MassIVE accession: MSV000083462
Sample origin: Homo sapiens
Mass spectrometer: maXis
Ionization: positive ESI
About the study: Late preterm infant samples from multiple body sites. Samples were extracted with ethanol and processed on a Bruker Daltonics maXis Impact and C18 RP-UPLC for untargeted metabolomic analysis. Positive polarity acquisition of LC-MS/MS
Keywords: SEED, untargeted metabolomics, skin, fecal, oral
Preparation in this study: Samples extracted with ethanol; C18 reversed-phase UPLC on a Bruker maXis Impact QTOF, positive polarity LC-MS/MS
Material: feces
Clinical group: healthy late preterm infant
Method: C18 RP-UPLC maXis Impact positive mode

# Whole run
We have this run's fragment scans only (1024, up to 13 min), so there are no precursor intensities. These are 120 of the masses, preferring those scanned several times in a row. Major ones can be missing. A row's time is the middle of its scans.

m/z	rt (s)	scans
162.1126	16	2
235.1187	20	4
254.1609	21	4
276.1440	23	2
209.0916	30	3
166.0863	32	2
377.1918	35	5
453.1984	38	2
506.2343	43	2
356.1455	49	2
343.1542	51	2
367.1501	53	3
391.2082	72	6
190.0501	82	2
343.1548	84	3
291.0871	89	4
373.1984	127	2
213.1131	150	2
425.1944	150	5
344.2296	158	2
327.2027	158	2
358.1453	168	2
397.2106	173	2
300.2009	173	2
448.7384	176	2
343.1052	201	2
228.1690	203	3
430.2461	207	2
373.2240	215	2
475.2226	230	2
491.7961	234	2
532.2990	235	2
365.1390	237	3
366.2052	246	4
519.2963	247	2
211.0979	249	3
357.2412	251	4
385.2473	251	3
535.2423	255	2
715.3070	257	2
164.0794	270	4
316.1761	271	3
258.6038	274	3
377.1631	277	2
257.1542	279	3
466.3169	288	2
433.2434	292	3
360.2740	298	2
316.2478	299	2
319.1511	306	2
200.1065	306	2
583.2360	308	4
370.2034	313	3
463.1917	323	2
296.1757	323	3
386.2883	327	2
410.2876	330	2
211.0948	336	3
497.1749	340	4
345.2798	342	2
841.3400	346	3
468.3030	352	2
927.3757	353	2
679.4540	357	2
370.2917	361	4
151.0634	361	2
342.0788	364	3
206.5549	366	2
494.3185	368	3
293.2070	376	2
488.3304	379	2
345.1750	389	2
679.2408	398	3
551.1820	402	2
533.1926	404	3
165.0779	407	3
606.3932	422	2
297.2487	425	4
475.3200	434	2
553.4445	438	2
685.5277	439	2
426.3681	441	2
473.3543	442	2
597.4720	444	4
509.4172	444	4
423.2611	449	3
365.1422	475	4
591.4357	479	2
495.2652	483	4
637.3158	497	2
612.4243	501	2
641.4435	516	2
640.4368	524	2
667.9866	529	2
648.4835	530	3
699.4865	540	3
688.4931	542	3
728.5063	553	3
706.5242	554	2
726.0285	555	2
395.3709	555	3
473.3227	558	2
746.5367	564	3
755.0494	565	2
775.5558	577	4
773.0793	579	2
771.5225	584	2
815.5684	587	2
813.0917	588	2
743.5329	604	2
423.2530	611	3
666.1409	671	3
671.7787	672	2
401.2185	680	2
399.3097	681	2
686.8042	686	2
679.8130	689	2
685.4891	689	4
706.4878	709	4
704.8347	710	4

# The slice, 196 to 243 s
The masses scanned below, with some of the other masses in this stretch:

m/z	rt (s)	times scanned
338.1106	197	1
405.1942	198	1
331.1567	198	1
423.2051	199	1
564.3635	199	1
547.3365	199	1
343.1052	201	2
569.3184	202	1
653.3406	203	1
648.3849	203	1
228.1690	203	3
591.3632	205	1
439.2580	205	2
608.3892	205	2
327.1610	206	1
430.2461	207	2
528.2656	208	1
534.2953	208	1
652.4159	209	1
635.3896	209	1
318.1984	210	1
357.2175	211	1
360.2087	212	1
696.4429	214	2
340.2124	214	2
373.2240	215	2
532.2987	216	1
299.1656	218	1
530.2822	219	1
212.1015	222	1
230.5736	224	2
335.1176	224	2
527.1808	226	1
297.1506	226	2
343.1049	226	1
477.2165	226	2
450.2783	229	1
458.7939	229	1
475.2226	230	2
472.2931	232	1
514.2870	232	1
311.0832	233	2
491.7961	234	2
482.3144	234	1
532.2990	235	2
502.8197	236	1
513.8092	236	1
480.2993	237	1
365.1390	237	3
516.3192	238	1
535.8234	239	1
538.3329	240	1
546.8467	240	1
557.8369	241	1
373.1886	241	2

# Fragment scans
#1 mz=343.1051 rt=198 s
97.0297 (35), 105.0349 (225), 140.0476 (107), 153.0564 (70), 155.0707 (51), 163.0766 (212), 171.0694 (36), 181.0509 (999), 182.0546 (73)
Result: [M+H-H2O]+ of C15H20O10; a weak lead is COc1cc(C(=O)OCC2OC(O)C(O)C(O)C2O)cc(OC)c1O or something close to it. Likely class: Tannins.
Peak assignments: 181.0509 C9H9O4+; 163.0766 C10H11O2+; 155.0707 C8H11O3+; 153.0564 C8H9O3+; 105.0349 C7H5O+

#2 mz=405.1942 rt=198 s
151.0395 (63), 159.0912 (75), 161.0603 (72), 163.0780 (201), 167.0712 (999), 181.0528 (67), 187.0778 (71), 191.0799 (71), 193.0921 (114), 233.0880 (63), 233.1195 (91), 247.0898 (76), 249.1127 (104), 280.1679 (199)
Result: Best ion formula, uncertain: C22H29O7+.
Ranked candidates: COc1cc(CCC(=O)CC(O)CCc2cc(OC)c(O)c(OC)c2)ccc1O as [M+H]+, p=0.16; 5,5'-Dimethoxysecoisolariciresinol, COc1cc(CC(CO)C(CO)Cc2cc(OC)c(O)c(OC)c2)cc(OC)c1O as [M+H-H2O]+, p=0.03; other, p=0.81
Peak assignments: 249.1127 C14H17O4+; 233.1195 C14H17O3+; 187.0778 C12H11O2+; 167.0712 C9H11O3+; 161.0603 C10H9O2+; 151.0395 C8H7O3+

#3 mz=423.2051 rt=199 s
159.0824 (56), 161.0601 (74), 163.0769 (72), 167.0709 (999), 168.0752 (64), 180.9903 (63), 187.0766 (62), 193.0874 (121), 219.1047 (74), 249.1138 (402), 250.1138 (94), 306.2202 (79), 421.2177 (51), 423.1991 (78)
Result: C22H31O8+; most likely C22H30O8 as [M+H]+. No structure assigned. A better scan would help confirm this.
Ranked candidates for C22H30O8 [M+H]+: 5,5'-Dimethoxysecoisolariciresinol, COc1cc(CC(CO)C(CO)Cc2cc(OC)c(O)c(OC)c2)cc(OC)c1O, p=0.46; COc1cc(CC(O)C(O)CC(O)CCc2cc(OC)c(O)c(OC)c2)ccc1O, p=0.03; other, p=0.51
Peak assignments: 423.1991 precursor; 249.1138 C14H17O4+; 219.1047 C13H15O3+; 193.0874 C11H13O3+; 187.0766 C12H11O2+; 167.0709 C9H11O3+; 163.0769 C10H11O2+; 161.0601 C10H9O2+; 159.0824 C11H11O+

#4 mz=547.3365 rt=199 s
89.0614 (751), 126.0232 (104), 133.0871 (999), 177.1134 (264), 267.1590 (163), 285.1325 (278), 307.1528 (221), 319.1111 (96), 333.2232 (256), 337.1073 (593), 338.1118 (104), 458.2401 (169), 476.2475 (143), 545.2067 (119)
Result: [M+H]+ of C24H50O13, probably dodecaethylene glycol, OCCOCCOCCOCCOCCOCCOCCOCCOCCOCCOCCOCCO. A better scan would help confirm this.
Ranked candidates for C24H50O13 [M+H]+: dodecaethylene glycol, OCCOCCOCCOCCOCCOCCOCCOCCOCCOCCOCCOCCO, p=0.76; OCCOCCOCCOCCOCCOCCCCOCCOCCOCCOCCOCCOO, p=0.06; other, p=0.18
Peak assignments: 285.1325 C14H21O6+; 267.1590 C15H23O4+; 177.1134 C8H17O4+ (piece *CCOCCOCCOCCO); 133.0871 C6H13O3+ (piece *CCOCCOCCO); 89.0614 C4H9O2+ (piece *CCOCCO)

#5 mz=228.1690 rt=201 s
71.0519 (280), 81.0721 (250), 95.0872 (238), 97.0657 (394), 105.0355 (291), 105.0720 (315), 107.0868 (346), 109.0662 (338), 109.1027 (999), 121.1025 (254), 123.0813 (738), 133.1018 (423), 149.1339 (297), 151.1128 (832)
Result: C13H23O3+; most likely C13H22O3 as [M+H]+. No structure assigned. What was isolated is the M+1 isotope of that ion.

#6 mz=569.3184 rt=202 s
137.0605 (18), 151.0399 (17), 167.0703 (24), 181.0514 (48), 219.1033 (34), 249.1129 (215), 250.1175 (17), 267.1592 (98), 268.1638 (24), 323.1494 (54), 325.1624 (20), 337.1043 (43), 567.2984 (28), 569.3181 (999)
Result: Appears at about the same time as scan 4, and the two masses fit one molecule, C24H50O13, as [M+H]+ there and [M+Na]+ here. [M+Na]+ of C24H50O13; best candidate, uncertain: dodecaethylene glycol, OCCOCCOCCOCCOCCOCCOCCOCCOCCOCCOCCOCCO. This ion alone may not settle the call.
Peak assignments: 569.3181 precursor; 219.1033 C13H15O3+; 181.0514 C9H9O4+; 151.0399 C8H7O3+; 137.0605 C8H9O2+

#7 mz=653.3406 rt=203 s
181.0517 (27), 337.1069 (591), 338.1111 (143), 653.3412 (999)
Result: Best ion formula, uncertain: C28H54NaO15+. This ion alone may not settle the call.
Peak assignments: 653.3412 precursor; 181.0517 C9H9O4+

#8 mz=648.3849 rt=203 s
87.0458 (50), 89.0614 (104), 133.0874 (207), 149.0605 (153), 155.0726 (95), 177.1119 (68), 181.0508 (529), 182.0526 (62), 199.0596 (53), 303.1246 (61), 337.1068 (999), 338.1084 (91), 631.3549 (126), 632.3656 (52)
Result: C28H58NO15+; most likely C28H54O15 as [M+NH4]+. No structure assigned.
Ranked candidates for C28H54O15 [M+NH4]+: O=C(O)CCCCC(=O)OCCOCCOCCOCCOCCOCCOCCOCCOCCOCCOCCO, p=0.04; OCCOCCOCCOCCOCCOCCOC1COC2C(OCCOCCOCCOCCOCCO)COC12 (in silico), p=0.03; O=C(CCCCC(=O)OCCOCCOCCOCCOCCOCCO)OCCOCCOCCOCCOCCO (in silico), p=0.03; other, p=0.90
Peak assignments: 631.3549 C28H55O15+; 337.1068 C20H17O5+; 303.1246 C17H19O5+; 199.0596 C9H11O5+; 181.0508 C9H9O4+; 177.1119 C8H17O4+; 155.0726 C8H11O3+; 149.0605 C9H9O2+; 133.0874 C6H13O3+; 89.0614 C4H9O2+; 87.0458 C4H7O2+

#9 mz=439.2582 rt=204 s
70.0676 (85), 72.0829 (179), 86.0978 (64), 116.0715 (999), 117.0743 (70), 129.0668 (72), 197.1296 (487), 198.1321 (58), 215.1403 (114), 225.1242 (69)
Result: C21H35N4O6+; most likely C21H34N4O6 as [M+H]+. No structure assigned. A better scan would help confirm this.
Peak assignments: 225.1242 C11H17N2O3+; 215.1403 C10H19N2O3+; 197.1296 C10H17N2O2+; 129.0668 C5H9N2O2+; 116.0715 C5H10NO2+; 86.0978 C5H12N+; 72.0829 C4H10N+

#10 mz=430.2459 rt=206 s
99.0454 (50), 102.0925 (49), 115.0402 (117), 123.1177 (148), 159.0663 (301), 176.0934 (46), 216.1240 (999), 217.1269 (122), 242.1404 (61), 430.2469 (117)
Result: [M+H]+ of C21H35NO8, probably COC(=O)CCC(=O)OCCN1C(C)(C)CC(OC(=O)CCC(=O)OC)CC1(C)C.
Ranked candidates for C21H35NO8 [M+H]+: COC(=O)CCC(=O)OCCN1C(C)(C)CC(OC(=O)CCC(=O)OC)CC1(C)C, p=0.78; other, p=0.22
Peak assignments: 430.2469 precursor; 242.1404 C12H20NO4+; 216.1240 C10H18NO4+; 176.0934 C7H14NO4+; 159.0663 C7H11O4+ (piece *CCOC(=O)CCC(=O)OC); 123.1177 C9H15+; 115.0402 C5H7O3+ (piece *C(=O)CCC(=O)OC); 102.0925 C5H12NO+; 99.0454 C5H7O2+

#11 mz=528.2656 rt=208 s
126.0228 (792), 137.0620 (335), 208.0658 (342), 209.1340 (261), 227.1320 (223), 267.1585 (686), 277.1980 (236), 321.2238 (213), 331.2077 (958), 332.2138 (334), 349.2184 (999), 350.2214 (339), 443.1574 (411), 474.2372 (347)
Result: C26H42NO8S+; most likely C26H41NO8S as [M+H]+. No structure assigned. A better scan would help confirm this.
Peak assignments: 474.2372 C26H36NO5S+; 267.1585 C15H23O4+; 209.1340 C16H17+; 208.0658 C7H14NO4S+; 126.0228 C2H8NO3S+

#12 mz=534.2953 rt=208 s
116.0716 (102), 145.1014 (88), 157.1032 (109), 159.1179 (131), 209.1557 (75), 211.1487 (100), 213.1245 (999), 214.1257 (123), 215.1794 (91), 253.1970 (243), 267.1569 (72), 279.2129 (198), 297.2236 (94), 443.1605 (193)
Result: By mass alone: 116.0716 C5H10NO2+.

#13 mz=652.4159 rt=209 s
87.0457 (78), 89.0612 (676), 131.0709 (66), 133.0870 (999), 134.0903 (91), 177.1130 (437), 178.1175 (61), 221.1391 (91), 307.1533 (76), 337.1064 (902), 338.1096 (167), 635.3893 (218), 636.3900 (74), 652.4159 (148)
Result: [M+NH4]+ of C28H58O15; best candidate, uncertain: HO-PEG14-OH, OCCOCCOCCOCCOCCOCCOCCOCCOCCOCCOCCOCCOCCOCCO. Likely class: Organooxygen compounds.
Ranked candidates for C28H58O15 [M+NH4]+: HO-PEG14-OH, OCCOCCOCCOCCOCCOCCOCCOCCOCCOCCOCCOCCOCCOCCO, p=0.60; other, p=0.40
Peak assignments: 652.4159 precursor; 635.3893 C28H59O15+; 307.1533 C17H23O5+; 221.1391 C10H21O5+; 177.1130 C8H17O4+; 133.0870 C6H13O3+; 131.0709 C6H11O3+; 89.0612 C4H9O2+; 87.0457 C4H7O2+

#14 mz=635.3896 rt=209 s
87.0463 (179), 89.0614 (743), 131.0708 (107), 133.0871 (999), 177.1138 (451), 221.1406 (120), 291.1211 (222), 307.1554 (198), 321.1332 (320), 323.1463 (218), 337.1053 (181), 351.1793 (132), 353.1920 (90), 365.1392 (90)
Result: Comes out with scan 13, and together they fit one molecule, C28H58O15, as [M+NH4]+ there and [M+H]+ here. [M+H]+ of C28H58O15, probably HO-PEG14-OH, OCCOCCOCCOCCOCCOCCOCCOCCOCCOCCOCCOCCOCCOCCO. Likely class: Organooxygen compounds.
Ranked candidates for C28H58O15 [M+H]+: HO-PEG14-OH, OCCOCCOCCOCCOCCOCCOCCOCCOCCOCCOCCOCCOCCOCCO, p=0.79; other, p=0.21
Peak assignments: 321.1332 C17H21O6+; 307.1554 C17H23O5+; 221.1406 C10H21O5+ (piece *CCOCCOCCOCCOCCO); 177.1138 C8H17O4+ (piece *CCOCCOCCOCCO); 133.0871 C6H13O3+ (piece *CCOCCOCCO); 131.0708 C6H11O3+; 89.0614 C4H9O2+ (piece *CCOCCO)

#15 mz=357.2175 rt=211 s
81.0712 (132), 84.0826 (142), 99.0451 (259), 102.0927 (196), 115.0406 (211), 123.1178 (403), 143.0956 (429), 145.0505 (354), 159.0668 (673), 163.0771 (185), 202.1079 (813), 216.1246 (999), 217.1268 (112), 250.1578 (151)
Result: Reads as magnesium adduct ion (MgC17H34N2O2Cl+).

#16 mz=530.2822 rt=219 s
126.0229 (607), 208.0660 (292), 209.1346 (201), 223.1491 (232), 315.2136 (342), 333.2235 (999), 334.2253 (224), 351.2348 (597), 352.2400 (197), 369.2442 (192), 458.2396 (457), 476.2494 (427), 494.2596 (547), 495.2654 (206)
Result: C26H44NO8S+; most likely C26H43NO8S as [M+H]+. No structure assigned. Likely class: Steroids and steroid derivatives.
Ranked candidates for C26H43NO8S [M+H]+: CC(CCC(=O)NCCS(=O)(=O)O)C1CCC2C3C(O)C(O)C4CC(=O)CCC4(C)C3CC(O)C12C, p=0.13; other, p=0.87
Peak assignments: 494.2596 C26H40NO6S+; 476.2494 C26H38NO5S+; 458.2396 C26H36NO4S+; 223.1491 C17H19+; 208.0660 C7H14NO4S+; 126.0229 C2H8NO3S+

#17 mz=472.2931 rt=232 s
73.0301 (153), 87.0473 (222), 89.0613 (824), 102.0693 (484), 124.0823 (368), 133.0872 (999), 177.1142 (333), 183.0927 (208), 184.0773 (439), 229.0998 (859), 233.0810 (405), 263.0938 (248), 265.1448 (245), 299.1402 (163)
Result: Best ion formula, uncertain: C24H42NO8+. A better scan would help confirm this.
Peak assignments: 265.1448 C15H21O4+; 233.0810 C13H13O4+; 229.0998 C18H13+; 184.0773 C12H10NO+; 177.1142 C8H17O4+; 133.0872 C6H13O3+; 89.0613 C4H9O2+; 73.0301 C3H5O2+

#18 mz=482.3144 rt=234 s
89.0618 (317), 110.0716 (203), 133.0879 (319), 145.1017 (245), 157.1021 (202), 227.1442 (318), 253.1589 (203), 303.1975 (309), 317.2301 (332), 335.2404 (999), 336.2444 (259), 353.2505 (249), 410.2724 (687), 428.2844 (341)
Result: C26H44NO7+; most likely C26H43NO7 as [M+H]+. No structure assigned. Likely class: Steroids and steroid derivatives. A better scan would help confirm this.
Ranked candidates for C26H43NO7 [M+H]+: CC(CCC(=O)NCC(=O)O)C1CCC2C3C(O)CC4C(O)C(O)CCC4(C)C3CC(O)C12C, p=0.05; CC(CCC(=O)NCC(=O)O)C1CCC2C3C(O)C(O)C4CC(O)CCC4(C)C3CC(O)C12C (in silico), p=0.05; CC(CCC(=O)NCC(=O)O)C1CCC2C3C(O)CC4CC(O)CC(O)C4(C)C3CC(O)C12C (in silico), p=0.03; other, p=0.87
Peak assignments: 428.2844 C26H38NO4+; 410.2724 C26H36NO3+; 353.2505 C24H33O2+; 303.1975 C19H27O3+; 253.1589 C18H21O+; 227.1442 C16H19O+; 157.1021 C12H13+; 145.1017 C11H13+

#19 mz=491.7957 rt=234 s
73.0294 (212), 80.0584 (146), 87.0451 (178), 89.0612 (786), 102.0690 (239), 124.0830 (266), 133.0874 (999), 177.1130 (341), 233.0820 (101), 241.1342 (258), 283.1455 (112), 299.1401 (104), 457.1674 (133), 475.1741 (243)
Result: By mass alone: 89.0612 C4H9O2+, 87.0451 C4H7O2+, 73.0294 C3H5O2+.

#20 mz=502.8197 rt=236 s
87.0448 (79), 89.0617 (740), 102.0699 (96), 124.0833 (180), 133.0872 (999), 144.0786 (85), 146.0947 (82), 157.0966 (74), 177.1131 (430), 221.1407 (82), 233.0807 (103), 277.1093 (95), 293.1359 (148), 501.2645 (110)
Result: By mass alone: 89.0617 C4H9O2+, 87.0448 C4H7O2+.

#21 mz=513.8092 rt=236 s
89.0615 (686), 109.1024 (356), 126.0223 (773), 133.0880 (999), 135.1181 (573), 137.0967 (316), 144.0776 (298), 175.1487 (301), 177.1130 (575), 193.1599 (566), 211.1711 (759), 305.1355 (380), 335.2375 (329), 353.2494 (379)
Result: By mass alone: 135.1181 C10H15+, 109.1024 C8H13+, 89.0615 C4H9O2+.

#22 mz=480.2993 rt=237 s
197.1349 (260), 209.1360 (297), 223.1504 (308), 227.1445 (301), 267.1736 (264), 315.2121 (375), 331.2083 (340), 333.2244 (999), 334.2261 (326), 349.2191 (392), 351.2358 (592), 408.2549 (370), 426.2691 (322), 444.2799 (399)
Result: C26H42NO7+; most likely C26H41NO7 as [M+H]+. No structure assigned. Likely class: Steroids and steroid derivatives.
Peak assignments: 444.2799 C26H38NO5+; 426.2691 C26H36NO4+; 408.2549 C26H34NO3+; 349.2191 C24H29O2+; 333.2244 C24H29O+; 331.2083 C24H27O+; 315.2121 C24H27+; 227.1445 C16H19O+; 223.1504 C17H19+; 197.1349 C15H17+

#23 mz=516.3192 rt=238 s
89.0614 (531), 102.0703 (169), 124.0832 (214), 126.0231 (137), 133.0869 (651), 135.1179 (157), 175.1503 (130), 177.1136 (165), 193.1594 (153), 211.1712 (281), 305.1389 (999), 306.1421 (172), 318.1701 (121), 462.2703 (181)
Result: Best ion formula, uncertain: C26H46NO9+. A better scan would help confirm this.
Peak assignments: 462.2703 C22H40NO9+; 211.1712 C13H23O2+; 193.1594 C13H21O+; 177.1136 C8H17O4+; 175.1503 C13H19+; 135.1179 C10H15+; 133.0869 C6H13O3+; 89.0614 C4H9O2+

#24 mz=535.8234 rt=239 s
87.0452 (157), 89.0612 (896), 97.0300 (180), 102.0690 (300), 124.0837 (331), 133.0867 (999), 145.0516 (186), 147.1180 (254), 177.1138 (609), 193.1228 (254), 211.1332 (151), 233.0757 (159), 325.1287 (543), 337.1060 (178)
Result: By mass alone: 89.0612 C4H9O2+, 87.0452 C4H7O2+.

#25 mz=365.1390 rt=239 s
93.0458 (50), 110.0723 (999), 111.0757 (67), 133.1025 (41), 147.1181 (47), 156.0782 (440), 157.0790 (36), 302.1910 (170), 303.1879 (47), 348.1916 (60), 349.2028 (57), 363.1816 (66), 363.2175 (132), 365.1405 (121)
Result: Best ion formula, uncertain: C20H22NaO5+. A better scan would help confirm this.
Peak assignments: 365.1405 precursor; 147.1181 C11H15+; 133.1025 C10H13+

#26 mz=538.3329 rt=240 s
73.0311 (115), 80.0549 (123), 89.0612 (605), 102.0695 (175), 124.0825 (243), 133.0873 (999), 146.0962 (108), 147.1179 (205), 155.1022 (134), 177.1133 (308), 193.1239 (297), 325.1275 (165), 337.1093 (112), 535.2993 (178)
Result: By mass alone: 89.0612 C4H9O2+.

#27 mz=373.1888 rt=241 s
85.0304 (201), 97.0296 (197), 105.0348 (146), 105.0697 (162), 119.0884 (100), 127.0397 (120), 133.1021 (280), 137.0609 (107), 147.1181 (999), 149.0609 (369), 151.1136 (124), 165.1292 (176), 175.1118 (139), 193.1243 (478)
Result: Composition C18H29O8+; not identified further.
Peak assignments: 193.1243 C12H17O2+; 175.1118 C12H15O+; 165.1292 C11H17O+; 151.1136 C10H15O+; 149.0609 C9H9O2+; 147.1181 C11H15+; 137.0609 C8H9O2+; 133.1021 C10H13+; 127.0397 C6H7O3+; 105.0697 C8H9+; 105.0348 C7H5O+; 97.0296 C5H5O2+; 85.0304 C4H5O2+

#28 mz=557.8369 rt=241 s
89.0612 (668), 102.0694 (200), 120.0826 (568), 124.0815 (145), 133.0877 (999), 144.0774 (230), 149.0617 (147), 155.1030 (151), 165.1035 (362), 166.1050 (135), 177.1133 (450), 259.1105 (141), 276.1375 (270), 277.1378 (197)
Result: By mass alone: 89.0612 C4H9O2+.

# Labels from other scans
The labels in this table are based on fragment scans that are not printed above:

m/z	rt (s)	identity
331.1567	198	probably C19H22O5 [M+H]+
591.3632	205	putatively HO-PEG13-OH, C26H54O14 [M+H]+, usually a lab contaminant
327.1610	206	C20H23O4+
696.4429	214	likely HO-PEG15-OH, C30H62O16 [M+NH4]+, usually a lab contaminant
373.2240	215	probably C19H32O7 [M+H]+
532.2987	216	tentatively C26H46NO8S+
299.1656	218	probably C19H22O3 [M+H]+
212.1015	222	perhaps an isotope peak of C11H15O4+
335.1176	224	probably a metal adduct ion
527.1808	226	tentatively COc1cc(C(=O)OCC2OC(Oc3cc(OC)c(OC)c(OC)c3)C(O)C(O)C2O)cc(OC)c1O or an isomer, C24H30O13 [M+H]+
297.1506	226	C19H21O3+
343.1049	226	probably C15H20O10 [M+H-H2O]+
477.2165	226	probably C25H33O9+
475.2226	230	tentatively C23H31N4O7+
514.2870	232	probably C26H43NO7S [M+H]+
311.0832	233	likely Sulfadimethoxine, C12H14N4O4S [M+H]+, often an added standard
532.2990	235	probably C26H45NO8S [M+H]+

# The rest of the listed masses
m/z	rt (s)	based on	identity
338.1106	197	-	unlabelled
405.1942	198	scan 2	tentatively C22H29O7+
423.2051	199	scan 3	probably C22H30O8 [M+H]+
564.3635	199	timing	probably [M+NH4]+ of the molecule that gives 547.3365 (likely dodecaethylene glycol), usually a lab contaminant
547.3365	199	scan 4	likely dodecaethylene glycol, C24H50O13 [M+H]+, usually a lab contaminant
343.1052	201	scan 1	tentatively COc1cc(C(=O)OCC2OC(O)C(O)C(O)C2O)cc(OC)c1O or an isomer, C15H20O10 [M+H-H2O]+
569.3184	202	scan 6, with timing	probably [M+Na]+ of the molecule that gives 547.3365 (likely dodecaethylene glycol), usually a lab contaminant
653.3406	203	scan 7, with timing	probably [M+Na]+ of the molecule that gives 648.3849 (C28H54O15)
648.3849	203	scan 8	probably C28H54O15 [M+NH4]+
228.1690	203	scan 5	perhaps an isotope peak of C13H23O3+
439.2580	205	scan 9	probably C21H34N4O6 [M+H]+
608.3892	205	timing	probably [M+NH4]+ of the molecule that gives 591.3632 (putatively HO-PEG13-OH), usually a lab contaminant
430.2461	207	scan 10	likely COC(=O)CCC(=O)OCCN1C(C)(C)CC(OC(=O)CCC(=O)OC)CC1(C)C, C21H35NO8 [M+H]+, usually a lab contaminant
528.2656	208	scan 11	probably C26H41NO8S [M+H]+
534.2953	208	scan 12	unlabelled
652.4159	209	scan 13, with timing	probably [M+NH4]+ of the molecule that gives 635.3896 (likely HO-PEG14-OH), usually a lab contaminant
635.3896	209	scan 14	likely HO-PEG14-OH, C28H58O15 [M+H]+, usually a lab contaminant
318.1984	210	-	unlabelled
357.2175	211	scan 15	probably a magnesium adduct ion
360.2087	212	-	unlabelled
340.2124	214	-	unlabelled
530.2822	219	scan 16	probably C26H43NO8S [M+H]+
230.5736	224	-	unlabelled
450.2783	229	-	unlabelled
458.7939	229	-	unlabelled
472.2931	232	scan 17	tentatively C24H42NO8+
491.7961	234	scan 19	unlabelled
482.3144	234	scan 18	probably C26H43NO7 [M+H]+
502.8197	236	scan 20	unlabelled
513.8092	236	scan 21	unlabelled
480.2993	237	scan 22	probably C26H41NO7 [M+H]+
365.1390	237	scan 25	tentatively C20H22NaO5+
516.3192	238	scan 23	tentatively C26H46NO9+
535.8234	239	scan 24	unlabelled
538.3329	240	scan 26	unlabelled
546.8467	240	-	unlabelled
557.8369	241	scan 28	unlabelled
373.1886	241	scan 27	C18H29O8+

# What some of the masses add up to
- At 199 s, 3 masses probably come from one molecule, likely dodecaethylene glycol (C24H50O13), usually a lab contaminant: 547.3365 [M+H]+, 569.3184 [M+Na]+ and 564.3635 [M+NH4]+.
- At 203 s, 2 masses probably come from one molecule, C28H54O15: 648.3849 [M+NH4]+ and 653.3406 [M+Na]+.
- At 205 s, 2 masses probably come from one molecule, putatively HO-PEG13-OH (C26H54O14), usually a lab contaminant: 591.3632 [M+H]+ and 608.3892 [M+NH4]+.
- At 209 s, 2 masses probably come from one molecule, likely HO-PEG14-OH (C28H58O15), usually a lab contaminant: 635.3896 [M+H]+ and 652.4159 [M+NH4]+.